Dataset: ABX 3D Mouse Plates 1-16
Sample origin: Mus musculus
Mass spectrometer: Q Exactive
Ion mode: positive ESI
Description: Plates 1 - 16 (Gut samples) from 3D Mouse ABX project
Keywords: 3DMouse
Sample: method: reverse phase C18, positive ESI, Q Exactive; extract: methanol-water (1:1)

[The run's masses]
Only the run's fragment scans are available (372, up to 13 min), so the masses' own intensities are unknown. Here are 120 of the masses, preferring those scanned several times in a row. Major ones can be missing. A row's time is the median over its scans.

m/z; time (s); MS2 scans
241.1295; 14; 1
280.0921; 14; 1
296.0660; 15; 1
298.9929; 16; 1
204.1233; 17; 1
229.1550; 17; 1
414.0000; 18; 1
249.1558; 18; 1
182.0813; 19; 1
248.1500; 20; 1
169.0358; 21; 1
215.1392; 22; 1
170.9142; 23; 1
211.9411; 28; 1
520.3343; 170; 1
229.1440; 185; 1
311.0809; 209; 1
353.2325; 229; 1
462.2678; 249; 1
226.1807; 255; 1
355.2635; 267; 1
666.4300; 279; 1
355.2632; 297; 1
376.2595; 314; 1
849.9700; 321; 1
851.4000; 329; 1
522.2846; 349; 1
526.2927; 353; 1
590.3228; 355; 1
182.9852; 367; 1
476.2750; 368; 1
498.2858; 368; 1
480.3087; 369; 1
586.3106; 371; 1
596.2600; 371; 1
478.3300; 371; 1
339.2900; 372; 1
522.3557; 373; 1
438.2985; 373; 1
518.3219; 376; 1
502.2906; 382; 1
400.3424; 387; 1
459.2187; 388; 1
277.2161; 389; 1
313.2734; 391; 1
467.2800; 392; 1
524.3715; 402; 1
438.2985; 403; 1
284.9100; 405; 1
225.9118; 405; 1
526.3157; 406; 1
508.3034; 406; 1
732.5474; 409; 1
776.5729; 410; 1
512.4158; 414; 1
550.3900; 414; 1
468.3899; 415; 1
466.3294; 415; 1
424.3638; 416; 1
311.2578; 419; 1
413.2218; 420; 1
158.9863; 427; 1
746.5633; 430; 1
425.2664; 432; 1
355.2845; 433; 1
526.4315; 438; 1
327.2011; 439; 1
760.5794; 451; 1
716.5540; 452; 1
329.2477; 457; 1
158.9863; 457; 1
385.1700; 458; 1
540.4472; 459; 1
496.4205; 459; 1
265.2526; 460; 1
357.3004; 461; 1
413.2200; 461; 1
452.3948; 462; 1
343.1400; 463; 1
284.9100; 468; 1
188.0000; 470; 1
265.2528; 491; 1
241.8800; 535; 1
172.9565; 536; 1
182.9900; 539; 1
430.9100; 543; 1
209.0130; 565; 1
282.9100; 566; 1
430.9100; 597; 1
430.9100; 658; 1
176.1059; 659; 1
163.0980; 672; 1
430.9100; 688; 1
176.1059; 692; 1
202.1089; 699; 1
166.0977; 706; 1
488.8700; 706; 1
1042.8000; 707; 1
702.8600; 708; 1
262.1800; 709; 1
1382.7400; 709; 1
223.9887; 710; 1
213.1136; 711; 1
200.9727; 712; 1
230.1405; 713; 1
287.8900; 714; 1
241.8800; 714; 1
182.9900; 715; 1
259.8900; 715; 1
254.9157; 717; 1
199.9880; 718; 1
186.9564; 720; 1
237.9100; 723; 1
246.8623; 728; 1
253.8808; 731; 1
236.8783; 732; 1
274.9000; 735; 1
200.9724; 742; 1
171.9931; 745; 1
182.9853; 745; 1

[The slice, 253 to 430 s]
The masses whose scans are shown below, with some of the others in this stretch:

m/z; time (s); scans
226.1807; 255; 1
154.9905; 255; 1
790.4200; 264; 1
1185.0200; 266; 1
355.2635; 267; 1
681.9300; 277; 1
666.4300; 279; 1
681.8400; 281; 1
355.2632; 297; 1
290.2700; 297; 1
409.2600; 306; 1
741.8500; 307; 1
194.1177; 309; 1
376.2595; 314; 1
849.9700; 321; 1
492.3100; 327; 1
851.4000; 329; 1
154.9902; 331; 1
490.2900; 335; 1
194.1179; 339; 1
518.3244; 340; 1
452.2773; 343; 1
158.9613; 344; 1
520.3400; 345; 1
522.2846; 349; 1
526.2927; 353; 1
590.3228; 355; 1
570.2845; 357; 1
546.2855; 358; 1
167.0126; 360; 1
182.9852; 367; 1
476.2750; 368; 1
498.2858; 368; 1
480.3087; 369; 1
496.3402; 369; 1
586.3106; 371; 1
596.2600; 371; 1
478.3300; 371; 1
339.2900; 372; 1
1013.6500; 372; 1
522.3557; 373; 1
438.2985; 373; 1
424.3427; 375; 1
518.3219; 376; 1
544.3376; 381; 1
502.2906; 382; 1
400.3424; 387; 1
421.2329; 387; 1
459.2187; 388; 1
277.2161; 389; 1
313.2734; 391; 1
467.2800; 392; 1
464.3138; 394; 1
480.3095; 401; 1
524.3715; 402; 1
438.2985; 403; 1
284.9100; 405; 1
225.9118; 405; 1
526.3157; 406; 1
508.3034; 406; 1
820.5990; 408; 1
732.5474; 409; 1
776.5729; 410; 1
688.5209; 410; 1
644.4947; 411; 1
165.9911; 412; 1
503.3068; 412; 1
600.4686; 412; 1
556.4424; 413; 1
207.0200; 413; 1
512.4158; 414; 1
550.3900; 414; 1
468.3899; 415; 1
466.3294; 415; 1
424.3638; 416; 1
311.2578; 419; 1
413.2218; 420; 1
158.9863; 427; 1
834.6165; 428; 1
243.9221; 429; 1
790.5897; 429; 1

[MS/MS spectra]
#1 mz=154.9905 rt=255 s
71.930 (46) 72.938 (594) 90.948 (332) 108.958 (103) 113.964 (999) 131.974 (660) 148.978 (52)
Likely inorganic or metal-containing ion.

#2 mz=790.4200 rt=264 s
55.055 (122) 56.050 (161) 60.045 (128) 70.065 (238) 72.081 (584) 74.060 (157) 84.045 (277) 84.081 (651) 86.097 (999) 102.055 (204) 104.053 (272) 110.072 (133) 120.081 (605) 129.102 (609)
Small ions: 129.102 C6H13N2O+, 120.081 C8H10N+, 110.072 C5H8N3+, 102.055 C4H8NO2+, 86.097 C5H12N+, 84.081 C5H10N+, 84.045 C4H6NO+, 74.060 C3H8NO+, 72.081 C4H10N+, 70.065 C4H8N+, 60.045 C2H6NO+, 56.050 C3H6N+, 55.055 C4H7+. Often a marker: 120.081 (phenylalanine immonium), 86.097 (leucine or isoleucine immonium), 84.081 (lysine or pipecolate immonium); isomers are possible.

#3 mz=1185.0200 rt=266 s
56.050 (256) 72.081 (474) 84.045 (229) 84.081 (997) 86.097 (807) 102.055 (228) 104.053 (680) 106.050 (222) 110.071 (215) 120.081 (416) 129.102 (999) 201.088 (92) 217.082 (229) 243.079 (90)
Small ions: 129.102 C6H13N2O+, 120.081 C8H10N+, 110.071 C5H8N3+, 106.050 C3H8NO3+, 102.055 C4H8NO2+, 86.097 C5H12N+, 84.081 C5H10N+, 84.045 C4H6NO+, 72.081 C4H10N+, 56.050 C3H6N+. Often a marker: 120.081 (phenylalanine immonium), 110.071 (histidine immonium), 86.097 (leucine or isoleucine immonium); isomers are possible.

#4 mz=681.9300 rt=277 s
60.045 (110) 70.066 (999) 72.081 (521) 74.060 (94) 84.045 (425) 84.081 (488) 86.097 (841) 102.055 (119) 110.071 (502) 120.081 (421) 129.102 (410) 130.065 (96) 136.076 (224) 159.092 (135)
Small ions: 159.092 C10H11N2+, 136.076 C8H10NO+, 130.065 C9H8N+, 129.102 C6H13N2O+, 120.081 C8H10N+, 110.071 C5H8N3+, 102.055 C4H8NO2+, 86.097 C5H12N+, 84.081 C5H10N+, 84.045 C4H6NO+, 74.060 C3H8NO+, 72.081 C4H10N+, 70.066 C4H8N+, 60.045 C2H6NO+. Often a marker: 136.076 (tyrosine immonium), 120.081 (phenylalanine immonium), 110.071 (histidine immonium); isomers are possible.

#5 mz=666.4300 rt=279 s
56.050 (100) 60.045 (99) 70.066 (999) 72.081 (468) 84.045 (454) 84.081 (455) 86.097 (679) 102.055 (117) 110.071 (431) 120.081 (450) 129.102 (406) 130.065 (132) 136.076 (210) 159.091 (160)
Small ions: 159.091 C10H11N2+, 136.076 C8H10NO+, 130.065 C9H8N+, 129.102 C6H13N2O+, 120.081 C8H10N+, 110.071 C5H8N3+, 102.055 C4H8NO2+, 86.097 C5H12N+, 84.081 C5H10N+, 84.045 C4H6NO+, 72.081 C4H10N+, 70.066 C4H8N+, 60.045 C2H6NO+, 56.050 C3H6N+. Often a marker: 159.091 (tryptophan immonium), 136.076 (tyrosine immonium), 120.081 (phenylalanine immonium); isomers are possible.

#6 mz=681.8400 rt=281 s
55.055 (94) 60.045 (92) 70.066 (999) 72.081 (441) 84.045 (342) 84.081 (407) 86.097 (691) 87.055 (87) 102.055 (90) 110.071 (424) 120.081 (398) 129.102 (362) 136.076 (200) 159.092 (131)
Small ions: 159.092 C10H11N2+, 136.076 C8H10NO+, 129.102 C6H13N2O+, 120.081 C8H10N+, 110.071 C5H8N3+, 102.055 C4H8NO2+, 87.055 C3H7N2O+, 86.097 C5H12N+, 84.081 C5H10N+, 84.045 C4H6NO+, 72.081 C4H10N+, 70.066 C4H8N+, 60.045 C2H6NO+, 55.055 C4H7+. Often a marker: 136.076 (tyrosine immonium), 120.081 (phenylalanine immonium), 110.071 (histidine immonium); isomers are possible.

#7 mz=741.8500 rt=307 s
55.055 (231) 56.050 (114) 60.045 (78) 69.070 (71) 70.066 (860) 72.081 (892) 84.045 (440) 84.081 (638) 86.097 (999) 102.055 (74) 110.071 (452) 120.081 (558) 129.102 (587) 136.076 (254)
Small ions: 136.076 C8H10NO+, 129.102 C6H13N2O+, 120.081 C8H10N+, 110.071 C5H8N3+, 102.055 C4H8NO2+, 86.097 C5H12N+, 84.081 C5H10N+, 84.045 C4H6NO+, 72.081 C4H10N+, 70.066 C4H8N+, 69.070 C5H9+, 60.045 C2H6NO+, 56.050 C3H6N+, 55.055 C4H7+. Often a marker: 136.076 (tyrosine immonium), 120.081 (phenylalanine immonium), 110.071 (histidine immonium); isomers are possible.

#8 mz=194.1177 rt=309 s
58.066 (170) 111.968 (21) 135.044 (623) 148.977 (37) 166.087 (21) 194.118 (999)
Tentatively (4-carboxyphenyl)methyl-trimethylazanium, C[N+](C)(C)Cc1ccc(C(=O)O)cc1 (C11H16NO2, [M]+).
Structure candidates for C11H16NO2 [M]+, most likely first: 0.58 (4-carboxyphenyl)methyl-trimethylazanium, C[N+](C)(C)Cc1ccc(C(=O)O)cc1; 0.06 (3-carboxyphenyl)methyl-trimethylazanium, C[N+](C)(C)Cc1cccc(C(=O)O)c1; 0.36 something else
Peaks: 194.118: precursor; 135.044: C8H7O2+ (loss of C3H9N); 58.066: C3H8N+ (loss of C8H8O2)

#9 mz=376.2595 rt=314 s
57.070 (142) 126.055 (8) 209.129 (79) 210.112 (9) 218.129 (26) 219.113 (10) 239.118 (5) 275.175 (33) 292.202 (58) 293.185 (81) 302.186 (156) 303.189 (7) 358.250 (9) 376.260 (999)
Likely CC(C)(C)C(=O)Nc1cc(NC(=O)C(C)(C)C)cc(NC(=O)C(C)(C)C)c1 (C21H33N3O3, [M+H]+). Class: Benzene and substituted derivatives.
Structure candidates for C21H33N3O3 [M+H]+, most likely first: 0.74 CC(C)(C)C(=O)Nc1cc(NC(=O)C(C)(C)C)cc(NC(=O)C(C)(C)C)c1; 0.26 something else
Peaks: 376.260: precursor; 358.250: C21H32N3O2+ (loss of H2O); 302.186: C17H24N3O2+ (loss of C4H10O); 292.202: C16H26N3O2+ from *Nc1cc(NC(=O)C(C)(C)C)cc(NC(=O)C(C)(C)C)c1; 219.113: C12H15N2O2+ (loss of C9H19NO); 218.129: C12H16N3O+ (loss of C9H18O2); 210.112: C11H16NO3+ (loss of C10H18N2); 209.129: C11H17N2O2+ (loss of C10H17NO); 126.055: C6H8NO2+; 57.070: C4H9+ from *C(C)(C)C

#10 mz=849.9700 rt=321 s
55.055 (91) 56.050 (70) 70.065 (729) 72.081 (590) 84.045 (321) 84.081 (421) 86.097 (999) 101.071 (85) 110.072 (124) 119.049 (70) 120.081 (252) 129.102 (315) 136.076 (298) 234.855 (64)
Small ions: 136.076 C8H10NO+, 129.102 C6H13N2O+, 120.081 C8H10N+, 110.072 C5H8N3+, 101.071 C4H9N2O+, 86.097 C5H12N+, 84.081 C5H10N+, 84.045 C4H6NO+, 72.081 C4H10N+, 70.065 C4H8N+, 56.050 C3H6N+, 55.055 C4H7+. Often a marker: 136.076 (tyrosine immonium), 120.081 (phenylalanine immonium), 86.097 (leucine or isoleucine immonium); isomers are possible.

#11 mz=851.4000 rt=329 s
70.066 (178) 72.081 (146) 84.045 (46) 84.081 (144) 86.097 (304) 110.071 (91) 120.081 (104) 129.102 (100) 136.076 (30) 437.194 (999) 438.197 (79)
Small ions: 129.102 C6H13N2O+, 120.081 C8H10N+, 110.071 C5H8N3+, 86.097 C5H12N+, 84.081 C5H10N+, 72.081 C4H10N+, 70.066 C4H8N+. Often a marker: 86.097 (leucine or isoleucine immonium), 70.066 (proline immonium); isomers are possible.

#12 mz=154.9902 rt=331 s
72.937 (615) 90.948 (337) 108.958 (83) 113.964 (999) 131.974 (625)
Likely inorganic or metal-containing ion.

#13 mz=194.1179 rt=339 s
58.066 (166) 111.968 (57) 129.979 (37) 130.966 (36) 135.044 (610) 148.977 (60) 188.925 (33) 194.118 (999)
Ion formula C11H16NO2+; adduct and structure open. This scan alone may not settle the call.
Structure candidates for C11H16NO2 [M]+, most likely first: 0.47 (4-carboxyphenyl)methyl-trimethylazanium, C[N+](C)(C)Cc1ccc(C(=O)O)cc1; 0.53 something else
Peaks: 194.118: precursor; 135.044: C8H7O2+ (loss of C3H9N); 58.066: C3H8N+ (loss of C8H8O2)

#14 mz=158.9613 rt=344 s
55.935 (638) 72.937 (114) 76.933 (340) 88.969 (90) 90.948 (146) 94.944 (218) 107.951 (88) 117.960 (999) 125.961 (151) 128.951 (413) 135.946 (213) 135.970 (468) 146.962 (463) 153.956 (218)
Likely salt cluster ion.

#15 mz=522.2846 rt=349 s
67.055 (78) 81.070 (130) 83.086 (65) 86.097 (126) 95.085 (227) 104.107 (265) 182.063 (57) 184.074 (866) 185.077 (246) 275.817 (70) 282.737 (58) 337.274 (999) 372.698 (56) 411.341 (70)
A weak lead: LPS 18:2, C24H44NO9P, [M+H]+.
Peaks: 337.274: C21H37O3+ (loss of C3H8NO6P); 184.074: C5H15NO4P+; 104.107: C5H14NO+; 95.085: C7H11+; 86.097: C5H12N+; 83.086: C6H11+; 81.070: C6H9+; 67.055: C5H7+

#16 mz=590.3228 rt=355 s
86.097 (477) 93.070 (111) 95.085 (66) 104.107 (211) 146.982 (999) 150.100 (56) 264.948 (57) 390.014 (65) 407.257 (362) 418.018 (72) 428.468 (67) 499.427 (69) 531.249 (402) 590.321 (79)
A weak lead: LPC 22:6, C30H50NO7P, [M+Na]+.
Peaks: 590.321: precursor; 531.249: C27H41NaO7P+ (loss of C3H9N); 146.982: C2H5NaO4P+; 104.107: C5H14NO+; 95.085: C7H11+; 93.070: C7H9+; 86.097: C5H12N+

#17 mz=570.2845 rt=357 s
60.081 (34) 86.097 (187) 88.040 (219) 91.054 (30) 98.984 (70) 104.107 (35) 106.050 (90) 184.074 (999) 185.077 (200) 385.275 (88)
A weak lead: LPS 22:6, C28H44NO9P, [M+H]+.
Peaks: 385.275: C25H37O3+ (loss of C3H8NO6P); 184.074: C5H15NO4P+; 106.050: C3H8NO3+; 98.984: H4O4P+; 88.040: C3H6NO2+; 86.097: C5H12N+

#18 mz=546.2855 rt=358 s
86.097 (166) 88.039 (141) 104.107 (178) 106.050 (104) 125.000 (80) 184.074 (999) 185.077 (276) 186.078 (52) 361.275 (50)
A weak lead: LPS 20:4, C26H44NO9P, [M+H]+. This scan alone may not settle the call.
Peaks: 361.275: C23H37O3+ (loss of C3H8NO6P); 184.074: C5H15NO4P+; 125.000: C2H6O4P+; 106.050: C3H8NO3+; 104.107: C5H14NO+; 88.039: C3H6NO2+; 86.097: C5H12N+

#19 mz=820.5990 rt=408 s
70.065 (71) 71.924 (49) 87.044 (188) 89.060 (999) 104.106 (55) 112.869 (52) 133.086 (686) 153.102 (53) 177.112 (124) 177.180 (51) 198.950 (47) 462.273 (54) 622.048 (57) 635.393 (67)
Tentatively CCCCCCCCCCCCOCCOCCOCCOCCOCCOCCOCCOCCOCCOCCOCCOCCOCCOCCO or a related isomer (C40H82O15, [M+NH4]+). Class: Organooxygen compounds. This scan alone may not settle the call.
Peaks: 177.112: C8H17O4+; 133.086: C6H13O3+; 89.060: C4H9O2+; 87.044: C4H7O2+

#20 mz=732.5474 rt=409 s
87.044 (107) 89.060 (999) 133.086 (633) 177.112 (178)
Tentatively CCCCCCCCCCCCOCCOCCOCCOCCOCCOCCOCCOCCOCCOCCOCCOCCO or a related isomer (C36H74O13, [M+NH4]+). Class: Organooxygen compounds.
Peaks: 177.112: C8H17O4+; 133.086: C6H13O3+; 89.060: C4H9O2+; 87.044: C4H7O2+

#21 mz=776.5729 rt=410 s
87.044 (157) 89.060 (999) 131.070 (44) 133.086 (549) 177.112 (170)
Ion formula probably C38H82NO14+. Class: Organooxygen compounds.
Structure candidates for C38H78O14 [M+NH4]+, most likely first: 0.42 CCCCCCCCCCCCOCCOCCOCCOCCOCCOCCOCCOCCOCCOCCOCCOCCOCCO; 0.58 something else
Peaks: 177.112: C8H17O4+; 133.086: C6H13O3+; 131.070: C6H11O3+; 89.060: C4H9O2+; 87.044: C4H7O2+

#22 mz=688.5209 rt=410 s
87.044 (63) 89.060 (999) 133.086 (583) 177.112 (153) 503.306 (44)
Ion C34H74NO12+, likely [M+NH4]+ of C34H70O12; structure open. Class: Organooxygen compounds.
Structure candidates for C34H70O12 [M+NH4]+, most likely first: 0.36 CCCCCCCCCCCCOCCOCCOCCOCCOCCOCCOCCOCCOCCOCCOCCO; 0.04 CCCCCCCCCCC(C)OCCOCCOCCOCCOCCOCCOCCOCCOCCOCCOCCO (in silico); 0.60 something else
Peaks: 503.306: C22H47O12+ (loss of C12H27N); 177.112: C8H17O4+; 133.086: C6H13O3+; 89.060: C4H9O2+; 87.044: C4H7O2+

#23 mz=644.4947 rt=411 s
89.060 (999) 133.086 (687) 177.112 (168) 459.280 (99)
Ion C32H70NO11+, likely [M+NH4]+ of C32H66O11; structure open. Class: Organooxygen compounds.
Structure candidates for C32H66O11 [M+NH4]+, most likely first: 0.37 CCCCCCCCCCCCOCCOCCOCCOCCOCCOCCOCCOCCOCCOCCO; 0.06 CC(C)CC(C)CC(CC(C)C)OCCOCCOCCOCCOCCOCCOCCOCCOCCOCCO; 0.04 CCCCCCCCCCC(C)OCCOCCOCCOCCOCCOCCOCCOCCOCCOCCO (in silico); 0.53 something else
Peaks: 459.280: C20H43O11+ (loss of C12H27N); 177.112: C8H17O4+; 133.086: C6H13O3+; 89.060: C4H9O2+

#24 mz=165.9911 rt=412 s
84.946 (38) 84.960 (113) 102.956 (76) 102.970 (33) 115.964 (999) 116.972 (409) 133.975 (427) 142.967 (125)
Likely inorganic or metal-containing ion.

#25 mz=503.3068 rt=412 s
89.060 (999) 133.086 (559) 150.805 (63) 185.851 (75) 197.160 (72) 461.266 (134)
Likely undecaethylene glycol, OCCOCCOCCOCCOCCOCCOCCOCCOCCOCCOCCO (C22H46O12, [M+H]+). Class: Organooxygen compounds. This scan alone may not settle the call.
Structure candidates for C22H46O12 [M+H]+, most likely first: 0.90 undecaethylene glycol, OCCOCCOCCOCCOCCOCCOCCOCCOCCOCCOCCO; 0.10 something else
Peaks: 133.086: C6H13O3+ from *CCOCCOCCO; 89.060: C4H9O2+ from *CCOCCO

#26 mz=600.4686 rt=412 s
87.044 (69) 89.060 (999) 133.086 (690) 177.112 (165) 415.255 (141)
Likely Polidocanol, CCCCCCCCCCCCOCCOCCOCCOCCOCCOCCOCCOCCOCCO or a close isomer (C30H62O10, [M+NH4]+). Class: Organooxygen compounds.
Peaks: 415.255: C18H39O10+ (loss of C12H27N); 177.112: C8H17O4+; 133.086: C6H13O3+; 89.060: C4H9O2+; 87.044: C4H7O2+

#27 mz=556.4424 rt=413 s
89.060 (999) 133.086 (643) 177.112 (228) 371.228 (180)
Likely Octaethylene glycol monododecyl ether, CCCCCCCCCCCCOCCOCCOCCOCCOCCOCCOCCOCCO or a close isomer (C28H58O9, [M+NH4]+). Class: Organooxygen compounds.
Peaks: 371.228: C16H35O9+ (loss of C12H27N); 177.112: C8H17O4+; 133.086: C6H13O3+; 89.060: C4H9O2+

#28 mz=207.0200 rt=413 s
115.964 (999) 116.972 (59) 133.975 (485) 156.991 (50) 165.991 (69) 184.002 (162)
Likely inorganic or metal-containing ion. This scan alone may not settle the call.

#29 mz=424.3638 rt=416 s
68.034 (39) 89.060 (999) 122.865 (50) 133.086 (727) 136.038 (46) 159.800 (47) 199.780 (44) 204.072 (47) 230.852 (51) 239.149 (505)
Likely Laureth-5, CCCCCCCCCCCCOCCOCCOCCOCCOCCO or a close isomer (C22H46O6, [M+NH4]+). Class: Organooxygen compounds.
Structure candidates for C22H46O6 [M+NH4]+, most likely first: 0.47 Laureth-5, CCCCCCCCCCCCOCCOCCOCCOCCOCCO; 0.17 CCCCCCCCCCC(C)OCCOCCOCCOCCOCCO; 0.09 CCCCCCCCCC(CC)OCCOCCOCCOCCOCCO; 0.04 CCCCCCCC(CCCC)OCCOCCOCCOCCOCCO; 0.23 something else
Peaks: 239.149: C10H23O6+ (loss of C12H27N)

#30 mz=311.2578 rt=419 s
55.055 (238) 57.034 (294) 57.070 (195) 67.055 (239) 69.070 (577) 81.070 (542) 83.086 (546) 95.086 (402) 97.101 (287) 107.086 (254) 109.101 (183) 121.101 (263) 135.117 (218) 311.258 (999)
Ion C19H35O3+, likely [M+H-H2O]+ of C19H36O4; structure open. Class: Glycerolipids.
Peaks: 311.258: precursor; 135.117: C10H15+ (loss of C9H20O3); 121.101: C9H13+ (loss of C10H22O3); 109.101: C8H13+; 107.086: C8H11+; 97.101: C7H13+; 95.086: C7H11+; 83.086: C6H11+; 81.070: C6H9+; 69.070: C5H9+; 67.055: C5H7+; 57.070: C4H9+; 57.034: C3H5O+; 55.055: C4H7+

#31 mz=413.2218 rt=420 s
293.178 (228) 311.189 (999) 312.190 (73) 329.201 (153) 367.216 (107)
Neutral losses: CH2O2 to 367.216. Candidate ion formulas, none certain: C27H29N2O2+ 0.40.

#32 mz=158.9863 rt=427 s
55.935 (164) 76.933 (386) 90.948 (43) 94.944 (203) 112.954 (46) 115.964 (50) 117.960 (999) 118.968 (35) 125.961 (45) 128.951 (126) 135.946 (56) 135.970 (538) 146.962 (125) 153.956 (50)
Likely inorganic or metal-containing ion.

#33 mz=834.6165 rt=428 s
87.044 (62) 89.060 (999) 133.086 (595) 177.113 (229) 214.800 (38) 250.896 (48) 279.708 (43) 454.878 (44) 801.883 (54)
Tentatively CCCCCCCCCCCCCOCCOCCOCCOCCOCCOCCOCCOCCOCCOCCOCCOCCOCCOCCO or a related isomer (C41H84O15, [M+NH4]+).
Peaks: 177.113: C8H17O4+; 133.086: C6H13O3+; 89.060: C4H9O2+; 87.044: C4H7O2+

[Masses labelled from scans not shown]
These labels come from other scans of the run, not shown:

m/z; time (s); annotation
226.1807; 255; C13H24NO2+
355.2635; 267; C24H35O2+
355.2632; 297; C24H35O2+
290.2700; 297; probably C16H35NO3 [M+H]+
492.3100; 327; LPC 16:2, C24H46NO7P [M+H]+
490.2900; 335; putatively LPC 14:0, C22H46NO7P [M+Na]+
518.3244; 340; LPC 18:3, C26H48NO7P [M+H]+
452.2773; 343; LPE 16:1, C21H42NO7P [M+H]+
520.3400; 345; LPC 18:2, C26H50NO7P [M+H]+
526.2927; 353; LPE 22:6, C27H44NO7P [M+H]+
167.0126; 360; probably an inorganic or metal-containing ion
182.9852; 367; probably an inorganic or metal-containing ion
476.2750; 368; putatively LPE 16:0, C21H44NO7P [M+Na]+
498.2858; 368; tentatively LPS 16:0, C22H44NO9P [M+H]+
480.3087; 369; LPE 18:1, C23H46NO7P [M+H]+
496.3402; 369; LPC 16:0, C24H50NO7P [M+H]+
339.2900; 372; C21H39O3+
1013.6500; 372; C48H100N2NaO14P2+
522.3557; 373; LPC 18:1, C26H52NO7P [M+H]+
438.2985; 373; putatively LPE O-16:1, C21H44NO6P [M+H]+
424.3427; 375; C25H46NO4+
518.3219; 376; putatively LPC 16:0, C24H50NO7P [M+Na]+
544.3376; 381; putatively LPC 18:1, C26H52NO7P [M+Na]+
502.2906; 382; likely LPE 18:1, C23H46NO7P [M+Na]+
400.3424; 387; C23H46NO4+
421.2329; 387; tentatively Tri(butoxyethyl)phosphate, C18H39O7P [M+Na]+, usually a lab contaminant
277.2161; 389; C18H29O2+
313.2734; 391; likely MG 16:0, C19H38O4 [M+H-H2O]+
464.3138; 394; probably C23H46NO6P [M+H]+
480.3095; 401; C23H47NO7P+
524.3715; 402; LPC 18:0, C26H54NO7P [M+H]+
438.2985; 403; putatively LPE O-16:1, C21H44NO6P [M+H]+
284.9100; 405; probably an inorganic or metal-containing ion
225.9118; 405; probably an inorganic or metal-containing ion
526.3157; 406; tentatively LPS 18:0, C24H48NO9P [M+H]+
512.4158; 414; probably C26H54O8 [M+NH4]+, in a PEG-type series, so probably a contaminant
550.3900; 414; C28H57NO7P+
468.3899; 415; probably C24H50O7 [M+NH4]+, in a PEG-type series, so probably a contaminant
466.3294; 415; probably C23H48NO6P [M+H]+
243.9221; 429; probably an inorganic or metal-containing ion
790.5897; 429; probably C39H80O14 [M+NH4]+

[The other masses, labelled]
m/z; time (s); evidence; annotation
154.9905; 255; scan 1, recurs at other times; probably an inorganic or metal-containing ion (perhaps background, or a peak's tail)
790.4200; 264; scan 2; not assigned
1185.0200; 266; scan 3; not assigned
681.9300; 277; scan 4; not assigned
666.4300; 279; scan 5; not assigned
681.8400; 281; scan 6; not assigned
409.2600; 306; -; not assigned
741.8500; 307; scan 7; not assigned
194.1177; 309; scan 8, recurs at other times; tentatively (4-carboxyphenyl)methyl-trimethylazanium, C11H16NO2 [M]+, usually a lab contaminant (perhaps background, or a peak's tail)
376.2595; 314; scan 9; likely CC(C)(C)C(=O)Nc1cc(NC(=O)C(C)(C)C)cc(NC(=O)C(C)(C)C)c1, C21H33N3O3 [M+H]+, usually a lab contaminant
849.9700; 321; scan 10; not assigned
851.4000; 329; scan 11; not assigned
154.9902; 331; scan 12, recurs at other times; probably an inorganic or metal-containing ion (perhaps background, or a peak's tail)
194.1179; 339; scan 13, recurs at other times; probably C11H16NO2+ (perhaps background, or a peak's tail)
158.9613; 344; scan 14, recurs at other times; probably a salt cluster ion (perhaps background, or a peak's tail)
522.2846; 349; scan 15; tentatively LPS 18:2, C24H44NO9P [M+H]+
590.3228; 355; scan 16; tentatively LPC 22:6, C30H50NO7P [M+Na]+
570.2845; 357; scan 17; tentatively LPS 22:6, C28H44NO9P [M+H]+
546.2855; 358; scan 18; tentatively LPS 20:4, C26H44NO9P [M+H]+
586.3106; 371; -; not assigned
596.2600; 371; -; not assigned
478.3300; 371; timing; probably [M+H-H2O]+ of the molecule that gives 496.3402 (LPC 16:0)
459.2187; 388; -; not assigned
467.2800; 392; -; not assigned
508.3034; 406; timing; probably [M+H-H2O]+ of the molecule that gives 526.3157 (tentatively LPS 18:0)
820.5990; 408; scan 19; tentatively CCCCCCCCCCCCOCCOCCOCCOCCOCCOCCOCCOCCOCCOCCOCCOCCOCCOCCO or an isomer, C40H82O15 [M+NH4]+, usually a lab contaminant
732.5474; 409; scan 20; tentatively CCCCCCCCCCCCOCCOCCOCCOCCOCCOCCOCCOCCOCCOCCOCCOCCO or an isomer, C36H74O13 [M+NH4]+, usually a lab contaminant
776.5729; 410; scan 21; tentatively C38H82NO14+, in a PEG-type series, so probably a contaminant
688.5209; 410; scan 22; probably C34H70O12 [M+NH4]+, in a PEG-type series, so probably a contaminant
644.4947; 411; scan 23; probably C32H66O11 [M+NH4]+, in a PEG-type series, so probably a contaminant
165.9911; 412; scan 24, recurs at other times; probably an inorganic or metal-containing ion (perhaps background, or a peak's tail)
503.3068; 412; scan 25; likely undecaethylene glycol, C22H46O12 [M+H]+, usually a lab contaminant
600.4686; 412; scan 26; likely Polidocanol or an isomer, C30H62O10 [M+NH4]+, usually a lab contaminant
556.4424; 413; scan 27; likely Octaethylene glycol monododecyl ether or an isomer, C28H58O9 [M+NH4]+, usually a lab contaminant
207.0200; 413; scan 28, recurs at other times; probably an inorganic or metal-containing ion (perhaps background, or a peak's tail)
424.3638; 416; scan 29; likely Laureth-5 or an isomer, C22H46O6 [M+NH4]+, usually a lab contaminant
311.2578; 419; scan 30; probably C19H36O4 [M+H-H2O]+
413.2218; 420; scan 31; not assigned
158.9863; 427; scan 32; probably an inorganic or metal-containing ion
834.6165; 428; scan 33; tentatively CCCCCCCCCCCCCOCCOCCOCCOCCOCCOCCOCCOCCOCCOCCOCCOCCOCCOCCO or an isomer, C41H84O15 [M+NH4]+, usually a lab contaminant

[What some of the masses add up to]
- At 369 s, 2 masses probably come from one molecule, LPC 16:0 (C24H50NO7P): 496.3402 [M+H]+ and 478.3300 [M+H-H2O]+.
- At 406 s, 2 masses probably come from one molecule, tentatively LPS 18:0 (C24H48NO9P): 526.3157 [M+H]+ and 508.3034 [M+H-H2O]+.